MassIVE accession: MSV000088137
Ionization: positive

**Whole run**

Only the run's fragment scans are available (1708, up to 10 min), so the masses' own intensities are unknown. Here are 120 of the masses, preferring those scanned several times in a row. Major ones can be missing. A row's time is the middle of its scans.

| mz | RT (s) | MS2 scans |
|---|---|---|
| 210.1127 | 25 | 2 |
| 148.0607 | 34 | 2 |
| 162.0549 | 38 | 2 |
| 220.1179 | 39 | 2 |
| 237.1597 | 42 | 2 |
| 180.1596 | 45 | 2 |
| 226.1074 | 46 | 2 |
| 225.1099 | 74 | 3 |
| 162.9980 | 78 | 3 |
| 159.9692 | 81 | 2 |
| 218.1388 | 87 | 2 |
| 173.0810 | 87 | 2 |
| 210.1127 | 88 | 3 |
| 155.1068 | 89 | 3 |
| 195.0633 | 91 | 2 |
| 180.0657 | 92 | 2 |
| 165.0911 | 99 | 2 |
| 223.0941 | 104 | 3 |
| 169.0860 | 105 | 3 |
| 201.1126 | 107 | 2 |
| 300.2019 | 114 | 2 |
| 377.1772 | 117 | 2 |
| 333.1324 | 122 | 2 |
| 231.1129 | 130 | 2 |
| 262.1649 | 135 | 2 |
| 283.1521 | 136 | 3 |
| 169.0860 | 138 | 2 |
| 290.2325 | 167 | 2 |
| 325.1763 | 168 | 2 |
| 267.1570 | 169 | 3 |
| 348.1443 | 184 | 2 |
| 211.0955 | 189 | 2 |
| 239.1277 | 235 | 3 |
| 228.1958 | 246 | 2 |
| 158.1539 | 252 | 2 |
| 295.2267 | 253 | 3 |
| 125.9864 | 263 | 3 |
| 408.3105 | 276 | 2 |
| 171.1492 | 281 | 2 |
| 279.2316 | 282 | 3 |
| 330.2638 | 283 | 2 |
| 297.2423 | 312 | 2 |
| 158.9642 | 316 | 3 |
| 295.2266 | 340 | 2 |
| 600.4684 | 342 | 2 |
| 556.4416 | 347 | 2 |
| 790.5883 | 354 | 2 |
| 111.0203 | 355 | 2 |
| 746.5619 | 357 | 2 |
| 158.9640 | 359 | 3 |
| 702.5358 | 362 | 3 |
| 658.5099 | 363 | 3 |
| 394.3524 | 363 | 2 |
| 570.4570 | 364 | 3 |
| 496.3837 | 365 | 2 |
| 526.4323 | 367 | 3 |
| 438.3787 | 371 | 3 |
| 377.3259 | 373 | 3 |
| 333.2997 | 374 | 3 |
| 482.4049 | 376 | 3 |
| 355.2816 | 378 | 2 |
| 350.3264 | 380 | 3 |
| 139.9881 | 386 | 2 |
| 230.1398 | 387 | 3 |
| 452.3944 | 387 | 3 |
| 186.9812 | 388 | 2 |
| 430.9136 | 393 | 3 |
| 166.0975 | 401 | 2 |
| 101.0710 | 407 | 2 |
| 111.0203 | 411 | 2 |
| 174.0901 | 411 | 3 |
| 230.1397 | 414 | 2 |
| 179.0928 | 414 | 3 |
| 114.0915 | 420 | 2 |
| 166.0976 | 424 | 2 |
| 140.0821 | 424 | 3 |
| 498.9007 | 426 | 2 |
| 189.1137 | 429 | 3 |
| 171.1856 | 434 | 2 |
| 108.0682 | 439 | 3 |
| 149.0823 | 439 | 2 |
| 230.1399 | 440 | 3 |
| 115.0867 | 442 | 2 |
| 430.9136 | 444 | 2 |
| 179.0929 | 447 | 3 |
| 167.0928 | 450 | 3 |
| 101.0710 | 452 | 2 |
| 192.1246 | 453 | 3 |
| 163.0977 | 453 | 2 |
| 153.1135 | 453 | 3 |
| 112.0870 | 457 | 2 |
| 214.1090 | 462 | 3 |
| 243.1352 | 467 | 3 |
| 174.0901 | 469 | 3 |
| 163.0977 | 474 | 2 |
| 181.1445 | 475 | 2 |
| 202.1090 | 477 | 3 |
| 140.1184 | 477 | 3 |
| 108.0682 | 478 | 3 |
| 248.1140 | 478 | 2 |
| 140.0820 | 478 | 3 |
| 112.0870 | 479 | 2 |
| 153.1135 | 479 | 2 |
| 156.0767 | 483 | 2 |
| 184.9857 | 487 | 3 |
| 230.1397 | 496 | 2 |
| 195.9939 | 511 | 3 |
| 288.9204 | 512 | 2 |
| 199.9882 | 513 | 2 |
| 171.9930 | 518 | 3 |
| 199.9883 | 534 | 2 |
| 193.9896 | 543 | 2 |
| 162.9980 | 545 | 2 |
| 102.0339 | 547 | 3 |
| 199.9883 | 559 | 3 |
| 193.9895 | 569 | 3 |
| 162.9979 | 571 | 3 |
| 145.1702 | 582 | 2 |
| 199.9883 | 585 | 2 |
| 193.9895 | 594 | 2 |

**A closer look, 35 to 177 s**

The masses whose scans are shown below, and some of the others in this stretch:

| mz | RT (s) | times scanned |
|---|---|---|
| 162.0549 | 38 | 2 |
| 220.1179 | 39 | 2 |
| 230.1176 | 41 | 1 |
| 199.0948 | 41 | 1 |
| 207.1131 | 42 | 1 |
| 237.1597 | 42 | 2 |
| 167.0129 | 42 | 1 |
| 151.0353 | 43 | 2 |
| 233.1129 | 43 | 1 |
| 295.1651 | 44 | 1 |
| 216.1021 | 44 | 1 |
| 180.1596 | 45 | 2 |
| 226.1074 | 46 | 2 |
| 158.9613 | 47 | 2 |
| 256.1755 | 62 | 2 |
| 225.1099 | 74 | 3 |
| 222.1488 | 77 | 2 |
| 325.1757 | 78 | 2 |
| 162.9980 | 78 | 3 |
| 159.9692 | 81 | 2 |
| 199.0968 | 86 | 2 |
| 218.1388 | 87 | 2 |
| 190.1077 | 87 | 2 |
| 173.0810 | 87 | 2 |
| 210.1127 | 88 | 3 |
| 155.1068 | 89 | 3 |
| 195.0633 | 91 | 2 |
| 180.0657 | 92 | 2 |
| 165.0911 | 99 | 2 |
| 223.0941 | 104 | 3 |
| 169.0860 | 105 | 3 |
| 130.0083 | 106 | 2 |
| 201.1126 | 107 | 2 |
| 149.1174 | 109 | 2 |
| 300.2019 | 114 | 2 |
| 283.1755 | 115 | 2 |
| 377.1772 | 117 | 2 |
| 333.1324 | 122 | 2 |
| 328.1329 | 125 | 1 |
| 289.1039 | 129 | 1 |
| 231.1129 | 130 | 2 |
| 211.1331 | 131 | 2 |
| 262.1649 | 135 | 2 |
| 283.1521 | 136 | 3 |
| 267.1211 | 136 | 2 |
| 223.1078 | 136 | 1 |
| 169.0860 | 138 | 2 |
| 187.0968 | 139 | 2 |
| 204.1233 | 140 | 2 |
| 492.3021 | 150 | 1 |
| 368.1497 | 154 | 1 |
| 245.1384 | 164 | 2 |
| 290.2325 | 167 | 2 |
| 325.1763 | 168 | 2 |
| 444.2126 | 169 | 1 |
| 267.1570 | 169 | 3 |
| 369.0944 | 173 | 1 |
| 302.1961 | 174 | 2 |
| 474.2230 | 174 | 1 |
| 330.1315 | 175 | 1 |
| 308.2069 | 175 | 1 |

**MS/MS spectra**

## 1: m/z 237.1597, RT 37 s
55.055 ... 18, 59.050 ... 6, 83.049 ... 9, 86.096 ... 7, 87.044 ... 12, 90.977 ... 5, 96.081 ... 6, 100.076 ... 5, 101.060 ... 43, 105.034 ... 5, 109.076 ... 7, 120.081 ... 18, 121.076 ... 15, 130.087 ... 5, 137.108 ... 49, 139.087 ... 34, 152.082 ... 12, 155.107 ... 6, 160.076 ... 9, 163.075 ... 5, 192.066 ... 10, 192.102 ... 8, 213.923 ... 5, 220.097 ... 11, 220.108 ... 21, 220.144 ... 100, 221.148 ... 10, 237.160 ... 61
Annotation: Ion C13H21N2O2+, likely [M+H]+ of C13H20N2O2; structure open.
Peak formulas, by exact mass:
- 55.055: C4H7+
- 59.050: C3H7O+
- 83.049: C5H7O+
- 86.096: C5H12N+
- 87.044: C4H7O2+
- 96.081: C6H10N+
- 100.076: C5H10NO+
- 101.060: C5H9O2+
- 105.034: C7H5O+
- 109.076: C6H9N2+
- 120.081: C8H10N+
- 121.076: C7H9N2+
- 130.087: C6H12NO2+
- 137.108: C8H13N2+
- 139.087: C7H11N2O+
- 155.107: C9H15O2+
- 160.076: C10H10NO+
- 163.075: C10H11O2+
- 192.102: C11H14NO2+
- 237.160: precursor

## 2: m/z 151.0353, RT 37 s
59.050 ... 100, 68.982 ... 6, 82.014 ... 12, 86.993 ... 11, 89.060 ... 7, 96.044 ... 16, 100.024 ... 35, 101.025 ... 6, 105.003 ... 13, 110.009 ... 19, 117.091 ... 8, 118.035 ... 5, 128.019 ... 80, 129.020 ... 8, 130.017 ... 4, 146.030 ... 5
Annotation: Reads as magnesium adduct ion (MgC5H7N2O2+). A better scan would help confirm this.

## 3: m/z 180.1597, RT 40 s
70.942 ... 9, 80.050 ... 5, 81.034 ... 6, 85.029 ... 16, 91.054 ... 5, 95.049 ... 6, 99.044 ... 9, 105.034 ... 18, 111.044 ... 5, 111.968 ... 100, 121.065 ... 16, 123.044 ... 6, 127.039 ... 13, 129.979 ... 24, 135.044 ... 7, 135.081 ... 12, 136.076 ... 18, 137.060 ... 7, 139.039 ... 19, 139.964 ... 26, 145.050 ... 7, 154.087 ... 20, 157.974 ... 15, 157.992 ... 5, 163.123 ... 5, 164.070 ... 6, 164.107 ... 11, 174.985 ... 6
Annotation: Likely inorganic or metal-containing ion. A better scan would help confirm this.

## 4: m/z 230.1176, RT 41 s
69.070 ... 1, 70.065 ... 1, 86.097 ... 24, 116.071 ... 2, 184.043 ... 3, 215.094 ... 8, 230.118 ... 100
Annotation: Ion C14H16NO2+, likely [M+H]+ of C14H15NO2; structure open.

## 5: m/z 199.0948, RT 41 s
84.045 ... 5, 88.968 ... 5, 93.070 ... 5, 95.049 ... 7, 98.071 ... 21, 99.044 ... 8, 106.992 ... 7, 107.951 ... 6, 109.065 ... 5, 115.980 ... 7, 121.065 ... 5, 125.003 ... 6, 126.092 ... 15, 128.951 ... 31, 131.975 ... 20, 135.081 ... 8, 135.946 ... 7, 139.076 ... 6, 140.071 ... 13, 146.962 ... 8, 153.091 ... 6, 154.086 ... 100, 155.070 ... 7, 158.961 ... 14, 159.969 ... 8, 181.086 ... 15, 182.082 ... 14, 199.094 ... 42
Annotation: Tentative composition C8H16NaO4+. Another ion of the same compound would help confirm this. Much of the strong signal is not assigned to this ion.

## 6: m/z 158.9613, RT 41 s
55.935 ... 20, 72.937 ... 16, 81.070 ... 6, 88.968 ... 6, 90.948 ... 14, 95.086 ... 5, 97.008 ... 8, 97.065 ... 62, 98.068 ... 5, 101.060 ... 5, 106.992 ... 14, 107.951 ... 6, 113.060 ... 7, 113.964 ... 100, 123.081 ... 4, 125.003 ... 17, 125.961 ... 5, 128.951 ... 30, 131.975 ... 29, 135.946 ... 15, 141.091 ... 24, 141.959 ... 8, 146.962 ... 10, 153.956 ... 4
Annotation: Likely salt cluster ion.

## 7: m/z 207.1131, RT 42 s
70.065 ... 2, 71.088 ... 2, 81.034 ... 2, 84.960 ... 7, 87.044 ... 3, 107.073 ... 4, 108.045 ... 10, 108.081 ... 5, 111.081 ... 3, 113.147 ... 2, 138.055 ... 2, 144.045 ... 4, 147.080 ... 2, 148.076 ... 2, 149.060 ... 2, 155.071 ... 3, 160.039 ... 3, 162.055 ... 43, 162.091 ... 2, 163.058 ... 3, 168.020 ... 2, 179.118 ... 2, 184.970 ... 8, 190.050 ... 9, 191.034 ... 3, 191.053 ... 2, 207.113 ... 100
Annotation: Ion C11H15N2O2+, likely [M+H]+ of C11H14N2O2; structure open.
Peak formulas, by exact mass:
- 70.065: C4H8N+
- 81.034: C5H5O+
- 87.044: C4H7O2+
- 108.045: C6H6NO+
- 108.081: C7H10N+
- 111.081: C7H11O+
- 138.055: C7H8NO2+
- 144.045: C9H6NO+
- 147.080: C10H11O+
- 148.076: C9H10NO+
- 149.060: C9H9O2+
- 162.055: C9H8NO2+
- 162.091: C10H12NO+
- 179.118: C10H15N2O+
- 207.113: precursor
Candidates for C11H11NO2 [M+NH4]+, with the chance of each:
- ethyl 3-(cyanomethyl)benzoate, CCOC(=O)c1cccc(CC#N)c1, p=13%
- not listed, p=87%

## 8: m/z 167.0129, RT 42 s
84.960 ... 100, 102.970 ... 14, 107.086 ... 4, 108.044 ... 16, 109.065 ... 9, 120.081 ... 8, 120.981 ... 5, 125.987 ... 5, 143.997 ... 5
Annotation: Reads as calcium adduct ion (CaC5H7N2O2+).

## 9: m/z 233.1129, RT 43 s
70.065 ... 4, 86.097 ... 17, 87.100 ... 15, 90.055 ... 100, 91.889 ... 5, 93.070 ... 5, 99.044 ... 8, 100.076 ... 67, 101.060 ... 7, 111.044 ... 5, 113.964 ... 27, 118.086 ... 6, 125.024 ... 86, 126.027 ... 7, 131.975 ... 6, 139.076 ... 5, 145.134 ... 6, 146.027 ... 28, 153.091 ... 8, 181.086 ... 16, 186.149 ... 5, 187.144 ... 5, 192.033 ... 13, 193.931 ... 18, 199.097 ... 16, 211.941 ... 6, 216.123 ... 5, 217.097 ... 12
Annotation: Tentative composition C9H17N2O5+. Likely class: Carboxylic acids and derivatives.
Peak formulas, by exact mass:
- 70.065: C4H8N+
- 86.097: C5H12N+
- 90.055: C3H8NO2+
- 93.070: C7H9+
- 99.044: C5H7O2+
- 100.076: C5H10NO+
- 101.060: C5H9O2+
- 111.044: C6H7O2+
- 118.086: C5H12NO2+
- 125.024: C6H5O3+
- 139.076: C8H11O2+
- 145.134: C7H17N2O+

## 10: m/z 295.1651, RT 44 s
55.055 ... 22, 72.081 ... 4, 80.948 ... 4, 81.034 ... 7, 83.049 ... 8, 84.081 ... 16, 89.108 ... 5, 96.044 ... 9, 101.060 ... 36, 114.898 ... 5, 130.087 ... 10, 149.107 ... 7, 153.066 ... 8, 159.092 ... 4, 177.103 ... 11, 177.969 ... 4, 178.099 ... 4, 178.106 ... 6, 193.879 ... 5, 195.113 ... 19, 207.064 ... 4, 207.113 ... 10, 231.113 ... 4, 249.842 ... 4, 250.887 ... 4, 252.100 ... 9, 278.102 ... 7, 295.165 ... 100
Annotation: Ion C15H23N2O4+, likely [M+H]+ of C15H22N2O4; structure open.
Peak formulas, by exact mass:
- 55.055: C4H7+
- 72.081: C4H10N+
- 81.034: C5H5O+
- 83.049: C5H7O+
- 84.081: C5H10N+
- 89.108: C4H13N2+
- 96.044: C5H6NO+
- 101.060: C5H9O2+
- 130.087: C6H12NO2+
- 149.107: C9H13N2+
- 153.066: C7H9N2O2+
- 159.092: C10H11N2+
- 177.103: C10H13N2O+
- 178.099: C11H14O2+•
- 195.113: C10H15N2O2+
- 207.113: C11H15N2O2+
- 231.113: C13H15N2O2+
- 295.165: precursor

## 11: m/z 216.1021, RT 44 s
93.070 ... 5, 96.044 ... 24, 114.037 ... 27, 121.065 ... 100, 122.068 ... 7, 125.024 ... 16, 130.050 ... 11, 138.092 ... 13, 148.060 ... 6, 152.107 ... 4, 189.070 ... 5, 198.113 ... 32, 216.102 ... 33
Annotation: Tentative composition C13H14NO2+.
Peak formulas, by exact mass:
- 93.070: C7H9+
- 96.044: C5H6NO+
- 121.065: C8H9O+
- 216.102: precursor

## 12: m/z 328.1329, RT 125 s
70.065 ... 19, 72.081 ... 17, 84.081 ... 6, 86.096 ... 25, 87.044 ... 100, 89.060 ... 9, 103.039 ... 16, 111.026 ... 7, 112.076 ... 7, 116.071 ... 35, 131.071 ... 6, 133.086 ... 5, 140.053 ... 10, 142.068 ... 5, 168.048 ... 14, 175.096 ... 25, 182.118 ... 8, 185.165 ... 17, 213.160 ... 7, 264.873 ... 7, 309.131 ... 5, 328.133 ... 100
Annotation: By mass alone: 131.071 C6H11O3+, 116.071 C5H10NO2+, 112.076 C6H10NO+, 103.039 C4H7O3+, 89.060 C4H9O2+, 87.044 C4H7O2+, 86.096 C5H12N+, 84.081 C5H10N+, 72.081 C4H10N+, 70.065 C4H8N+. Candidate ion formulas, none certain: C14H22N3O4S+, score 0.26.

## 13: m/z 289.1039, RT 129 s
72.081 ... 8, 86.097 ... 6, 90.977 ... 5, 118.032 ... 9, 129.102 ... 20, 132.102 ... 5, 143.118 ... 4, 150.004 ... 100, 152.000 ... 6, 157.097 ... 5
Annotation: By mass alone: 132.102 C6H14NO2+, 129.102 C6H13N2O+, 86.097 C5H12N+, 72.081 C4H10N+. Candidate ion formulas, none certain: C12H21N2O2S2+, score 0.17.

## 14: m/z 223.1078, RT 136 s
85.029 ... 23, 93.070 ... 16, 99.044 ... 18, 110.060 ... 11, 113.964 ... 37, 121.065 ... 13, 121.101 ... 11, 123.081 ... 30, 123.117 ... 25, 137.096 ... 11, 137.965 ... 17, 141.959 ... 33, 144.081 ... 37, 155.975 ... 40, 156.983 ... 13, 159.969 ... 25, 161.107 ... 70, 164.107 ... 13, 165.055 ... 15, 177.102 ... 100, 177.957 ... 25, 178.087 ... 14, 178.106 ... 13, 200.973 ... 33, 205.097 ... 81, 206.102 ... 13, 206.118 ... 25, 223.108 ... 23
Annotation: Ion C11H15N2O3+, likely [M+H]+ of C11H14N2O3; structure open.
Peak formulas, by exact mass:
- 85.029: C4H5O2+
- 93.070: C7H9+
- 99.044: C5H7O2+
- 110.060: C6H8NO+
- 121.065: C8H9O+
- 121.101: C9H13+
- 123.081: C8H11O+
- 123.117: C9H15+
- 137.096: C9H13O+
- 144.081: C10H10N+
- 161.107: C10H13N2+
- 164.107: C10H14NO+
- 165.055: C9H9O3+
- 177.102: C10H13N2O+
- 178.087: C10H12NO2+
- 205.097: C11H13N2O2+
- 223.108: precursor

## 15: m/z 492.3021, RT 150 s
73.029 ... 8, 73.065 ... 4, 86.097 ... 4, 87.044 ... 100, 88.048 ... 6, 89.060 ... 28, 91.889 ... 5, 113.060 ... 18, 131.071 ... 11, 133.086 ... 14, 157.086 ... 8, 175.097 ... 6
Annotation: Tentatively OCCOCCOCCOCCOCCOOCCOCCOCCOCCOCCO or a related isomer (C20H42O12, [M+NH4]+). Likely class: Organooxygen compounds.
Peak formulas, by exact mass:
- 73.029: C3H5O2+
- 73.065: C4H9O+
- 87.044: C4H7O2+
- 89.060: C4H9O2+
- 113.060: C6H9O2+
- 131.071: C6H11O3+
- 133.086: C6H13O3+
- 157.086: C8H13O3+
- 175.097: C8H15O4+
Candidates for C20H42O12 [M+NH4]+, with the chance of each:
- OCCOCCOCCOCCOCCOOCCOCCOCCOCCOCCO, p=19%
- not listed, p=81%

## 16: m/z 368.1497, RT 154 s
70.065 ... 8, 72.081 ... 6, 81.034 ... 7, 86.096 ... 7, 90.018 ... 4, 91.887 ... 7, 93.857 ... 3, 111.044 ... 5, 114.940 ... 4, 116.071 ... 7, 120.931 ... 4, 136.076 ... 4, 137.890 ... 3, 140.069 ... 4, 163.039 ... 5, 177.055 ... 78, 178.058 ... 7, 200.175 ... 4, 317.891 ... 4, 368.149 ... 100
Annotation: Candidate ion formulas, none certain: C21H22NO5+, score 0.52. If C21H22NO5+: fragments: 177.055 C10H9O3+, 163.039 C9H7O3+, 136.076 C8H10NO+, 116.071 C5H10NO2+, 111.044 C6H7O2+, 90.018 C2H4NO3+, 86.096 C5H12N+, 81.034 C5H5O+, 72.081 C4H10N+, 70.065 C4H8N+.

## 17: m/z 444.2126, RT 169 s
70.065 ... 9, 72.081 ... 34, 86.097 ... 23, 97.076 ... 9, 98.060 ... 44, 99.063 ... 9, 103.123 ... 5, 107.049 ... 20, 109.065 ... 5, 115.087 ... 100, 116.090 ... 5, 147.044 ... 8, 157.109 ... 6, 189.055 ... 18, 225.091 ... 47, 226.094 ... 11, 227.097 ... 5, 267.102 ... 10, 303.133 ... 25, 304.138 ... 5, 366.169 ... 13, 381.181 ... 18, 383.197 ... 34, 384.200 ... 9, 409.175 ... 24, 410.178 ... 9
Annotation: Precursor loses H2O + NH3 to 409.175. Candidate ion formulas, none certain: C23H30N3O6+, score 0.64. The first would be C23H29N3O6 as [M+H]+. If C23H30N3O6+: peaks explained: 409.175 C23H25N2O5+, 383.197 C22H27N2O4+, 381.181 C22H25N2O4+, 366.169 C22H24NO4+, 303.133 C16H19N2O4+, 267.102 C17H15O3+, 225.091 C15H13O2+, 189.055 C11H9O3+, 147.044 C9H7O2+, 115.087 C5H11N2O+, 109.065 C7H9O+, 107.049 C7H7O+, 103.123 C5H15N2+, 98.060 C5H8NO+, 97.076 C5H9N2+, 86.097 C5H12N+, 72.081 C4H10N+, 70.065 C4H8N+.

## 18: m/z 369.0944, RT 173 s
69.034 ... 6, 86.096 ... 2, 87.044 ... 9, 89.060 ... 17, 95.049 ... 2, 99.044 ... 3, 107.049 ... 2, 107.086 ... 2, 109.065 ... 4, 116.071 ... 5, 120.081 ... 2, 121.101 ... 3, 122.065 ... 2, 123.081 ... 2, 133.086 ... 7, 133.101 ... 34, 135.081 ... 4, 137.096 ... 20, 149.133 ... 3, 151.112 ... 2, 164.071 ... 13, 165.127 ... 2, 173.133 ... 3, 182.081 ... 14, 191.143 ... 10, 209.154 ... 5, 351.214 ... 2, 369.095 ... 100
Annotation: Ion C18H18NaO7+, likely [M+Na]+ of C18H18O7; structure open. Another ion of the same compound would help confirm this.
Peak formulas, by exact mass:
- 69.034: C4H5O+
- 87.044: C4H7O2+
- 89.060: C4H9O2+
- 95.049: C6H7O+
- 99.044: C5H7O2+
- 107.049: C7H7O+
- 107.086: C8H11+
- 109.065: C7H9O+
- 121.101: C9H13+
- 123.081: C8H11O+
- 133.086: C6H13O3+
- 133.101: C10H13+
- 135.081: C9H11O+
- 137.096: C9H13O+
- 151.112: C10H15O+
- 369.095: precursor

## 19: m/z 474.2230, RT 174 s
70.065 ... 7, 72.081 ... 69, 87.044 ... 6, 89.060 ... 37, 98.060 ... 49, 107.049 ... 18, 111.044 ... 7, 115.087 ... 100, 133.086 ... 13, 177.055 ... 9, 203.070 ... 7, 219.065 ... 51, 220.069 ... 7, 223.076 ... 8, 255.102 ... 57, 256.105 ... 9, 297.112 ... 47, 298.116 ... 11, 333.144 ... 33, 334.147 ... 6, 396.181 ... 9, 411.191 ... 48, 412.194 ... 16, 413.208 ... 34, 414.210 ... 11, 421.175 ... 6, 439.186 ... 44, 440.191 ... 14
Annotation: Tentative composition C24H32N3O7+. A better scan would help confirm this.
Peak formulas, by exact mass:
- 70.065: C4H8N+
- 72.081: C4H10N+
- 87.044: C4H7O2+
- 98.060: C5H8NO+
- 107.049: C7H7O+
- 111.044: C6H7O2+
- 115.087: C5H11N2O+
- 177.055: C10H9O3+
- 203.070: C12H11O3+
- 219.065: C12H11O4+
- 223.076: C15H11O2+
- 255.102: C16H15O3+
- 297.112: C18H17O4+
- 333.144: C17H21N2O5+
- 396.181: C23H26NO5+
- 411.191: C23H27N2O5+
- 413.208: C23H29N2O5+
- 421.175: C24H25N2O5+
- 439.186: C24H27N2O6+

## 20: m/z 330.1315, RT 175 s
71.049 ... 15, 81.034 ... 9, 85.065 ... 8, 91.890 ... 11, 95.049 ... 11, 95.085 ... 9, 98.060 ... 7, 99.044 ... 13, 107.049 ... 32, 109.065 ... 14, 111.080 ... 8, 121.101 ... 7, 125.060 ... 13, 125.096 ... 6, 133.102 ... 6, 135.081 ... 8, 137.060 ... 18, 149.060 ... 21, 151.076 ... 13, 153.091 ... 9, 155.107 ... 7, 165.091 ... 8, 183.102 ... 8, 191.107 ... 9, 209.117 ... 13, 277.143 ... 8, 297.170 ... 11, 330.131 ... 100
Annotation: Tentative composition C16H21NNaO5+. Another ion of the same compound would help confirm this.
Peak formulas, by exact mass:
- 71.049: C4H7O+
- 81.034: C5H5O+
- 85.065: C5H9O+
- 95.049: C6H7O+
- 95.085: C7H11+
- 98.060: C5H8NO+
- 99.044: C5H7O2+
- 107.049: C7H7O+
- 109.065: C7H9O+
- 111.080: C7H11O+
- 121.101: C9H13+
- 125.060: C7H9O2+
- 125.096: C8H13O+
- 133.102: C10H13+
- 135.081: C9H11O+
- 137.060: C8H9O2+
- 149.060: C9H9O2+
- 151.076: C9H11O2+
- 153.091: C9H13O2+
- 155.107: C9H15O2+
- 165.091: C10H13O2+
- 183.102: C10H15O3+
- 191.107: C12H15O2+
- 209.117: C12H17O3+
- 277.143: C16H21O4+
- 330.131: precursor

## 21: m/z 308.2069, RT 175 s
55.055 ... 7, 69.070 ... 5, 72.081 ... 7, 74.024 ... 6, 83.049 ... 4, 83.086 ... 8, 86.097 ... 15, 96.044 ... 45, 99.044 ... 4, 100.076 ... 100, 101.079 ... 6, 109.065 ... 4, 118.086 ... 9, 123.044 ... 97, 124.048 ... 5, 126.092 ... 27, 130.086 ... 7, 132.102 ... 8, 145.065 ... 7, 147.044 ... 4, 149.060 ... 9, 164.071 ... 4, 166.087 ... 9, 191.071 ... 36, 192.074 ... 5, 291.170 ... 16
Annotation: Tentative composition C14H30NO6+. A better scan would help confirm this.
Peak formulas, by exact mass:
- 55.055: C4H7+
- 69.070: C5H9+
- 72.081: C4H10N+
- 74.024: C2H4NO2+
- 83.049: C5H7O+
- 83.086: C6H11+
- 86.097: C5H12N+
- 96.044: C5H6NO+
- 99.044: C5H7O2+
- 100.076: C5H10NO+
- 109.065: C7H9O+
- 118.086: C5H12NO2+
- 123.044: C7H7O2+
- 126.092: C7H12NO+
- 130.086: C6H12NO2+
- 132.102: C6H14NO2+
- 145.065: C10H9O+
- 147.044: C9H7O2+
- 149.060: C9H9O2+
- 164.071: C9H10NO2+
- 166.087: C9H12NO2+

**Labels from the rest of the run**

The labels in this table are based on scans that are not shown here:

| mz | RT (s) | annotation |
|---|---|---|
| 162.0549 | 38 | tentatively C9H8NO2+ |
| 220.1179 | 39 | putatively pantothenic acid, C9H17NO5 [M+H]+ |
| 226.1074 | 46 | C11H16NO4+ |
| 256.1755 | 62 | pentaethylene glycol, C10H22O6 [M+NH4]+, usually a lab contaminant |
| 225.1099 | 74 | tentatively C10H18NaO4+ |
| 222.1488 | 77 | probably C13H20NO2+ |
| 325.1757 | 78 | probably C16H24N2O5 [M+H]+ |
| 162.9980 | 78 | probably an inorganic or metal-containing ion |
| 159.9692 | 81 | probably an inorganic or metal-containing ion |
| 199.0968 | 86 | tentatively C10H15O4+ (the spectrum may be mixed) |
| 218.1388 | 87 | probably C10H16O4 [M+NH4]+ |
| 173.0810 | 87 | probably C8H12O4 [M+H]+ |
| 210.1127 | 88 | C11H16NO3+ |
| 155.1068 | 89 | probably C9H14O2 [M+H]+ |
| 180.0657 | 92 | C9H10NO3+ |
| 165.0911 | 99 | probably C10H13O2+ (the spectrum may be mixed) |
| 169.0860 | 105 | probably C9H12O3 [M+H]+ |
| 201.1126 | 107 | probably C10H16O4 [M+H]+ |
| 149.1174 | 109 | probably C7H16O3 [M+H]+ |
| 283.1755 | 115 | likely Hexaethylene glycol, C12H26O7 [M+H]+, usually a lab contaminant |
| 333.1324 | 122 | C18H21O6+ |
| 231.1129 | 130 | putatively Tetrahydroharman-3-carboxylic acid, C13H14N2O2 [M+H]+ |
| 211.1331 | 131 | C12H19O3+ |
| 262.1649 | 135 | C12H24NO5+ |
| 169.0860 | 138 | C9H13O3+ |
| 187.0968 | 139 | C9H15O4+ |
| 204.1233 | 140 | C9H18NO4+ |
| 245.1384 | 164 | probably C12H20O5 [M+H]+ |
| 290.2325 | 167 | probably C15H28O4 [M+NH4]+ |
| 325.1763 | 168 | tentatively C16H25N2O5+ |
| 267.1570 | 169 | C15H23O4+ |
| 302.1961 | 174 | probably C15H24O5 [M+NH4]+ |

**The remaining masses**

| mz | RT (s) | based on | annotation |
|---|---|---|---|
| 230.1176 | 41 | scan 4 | probably C14H15NO2 [M+H]+ |
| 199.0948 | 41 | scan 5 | tentatively C8H16NaO4+ (the spectrum may be mixed) |
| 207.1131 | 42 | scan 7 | probably C11H14N2O2 [M+H]+ |
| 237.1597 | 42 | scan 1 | probably C13H20N2O2 [M+H]+ |
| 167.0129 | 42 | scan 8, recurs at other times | probably a calcium adduct ion (perhaps background, or a peak's tail) |
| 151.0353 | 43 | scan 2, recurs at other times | probably a magnesium adduct ion (perhaps background, or a peak's tail) |
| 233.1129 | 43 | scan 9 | tentatively C9H17N2O5+ |
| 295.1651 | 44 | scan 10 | probably C15H22N2O4 [M+H]+ |
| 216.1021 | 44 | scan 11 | tentatively C13H14NO2+ |
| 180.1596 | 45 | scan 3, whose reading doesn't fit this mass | not assigned |
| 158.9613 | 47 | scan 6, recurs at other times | probably a salt cluster ion (perhaps background, or a peak's tail) |
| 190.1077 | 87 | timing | probably [M+NH4]+ of the molecule that gives 173.0810 (C8H12O4) |
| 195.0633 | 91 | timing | probably [M+Na]+ of the molecule that gives 173.0810 (C8H12O4) |
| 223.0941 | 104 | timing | probably [M+Na]+ of the molecule that gives 201.1126 (C10H16O4) |
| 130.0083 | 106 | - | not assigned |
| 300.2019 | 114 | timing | probably [M+NH4]+ of the molecule that gives 283.1755 (likely Hexaethylene glycol), usually a lab contaminant |
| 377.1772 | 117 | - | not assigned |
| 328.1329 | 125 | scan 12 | not assigned |
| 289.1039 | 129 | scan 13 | not assigned |
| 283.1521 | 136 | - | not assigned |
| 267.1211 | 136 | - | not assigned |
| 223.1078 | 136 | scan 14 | probably C11H14N2O3 [M+H]+ |
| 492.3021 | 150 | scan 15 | tentatively OCCOCCOCCOCCOCCOOCCOCCOCCOCCOCCO or an isomer, C20H42O12 [M+NH4]+, usually a lab contaminant |
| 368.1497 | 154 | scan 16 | not assigned |
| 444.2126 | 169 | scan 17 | not assigned |
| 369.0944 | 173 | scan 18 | probably C18H18O7 [M+Na]+ |
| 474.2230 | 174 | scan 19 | tentatively C24H32N3O7+ |
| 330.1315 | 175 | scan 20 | tentatively C16H21NNaO5+ |
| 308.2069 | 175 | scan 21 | tentatively C14H30NO6+ |

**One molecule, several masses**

- At 87 s, 3 masses probably come from one molecule, C8H12O4: 173.0810 [M+H]+, 195.0633 [M+Na]+ and 190.1077 [M+NH4]+.
- At 107 s, 2 masses probably come from one molecule, C10H16O4: 201.1126 [M+H]+ and 223.0941 [M+Na]+.
- At 115 s, 2 masses probably come from one molecule, likely Hexaethylene glycol (C12H26O7), usually a lab contaminant: 283.1755 [M+H]+ and 300.2019 [M+NH4]+.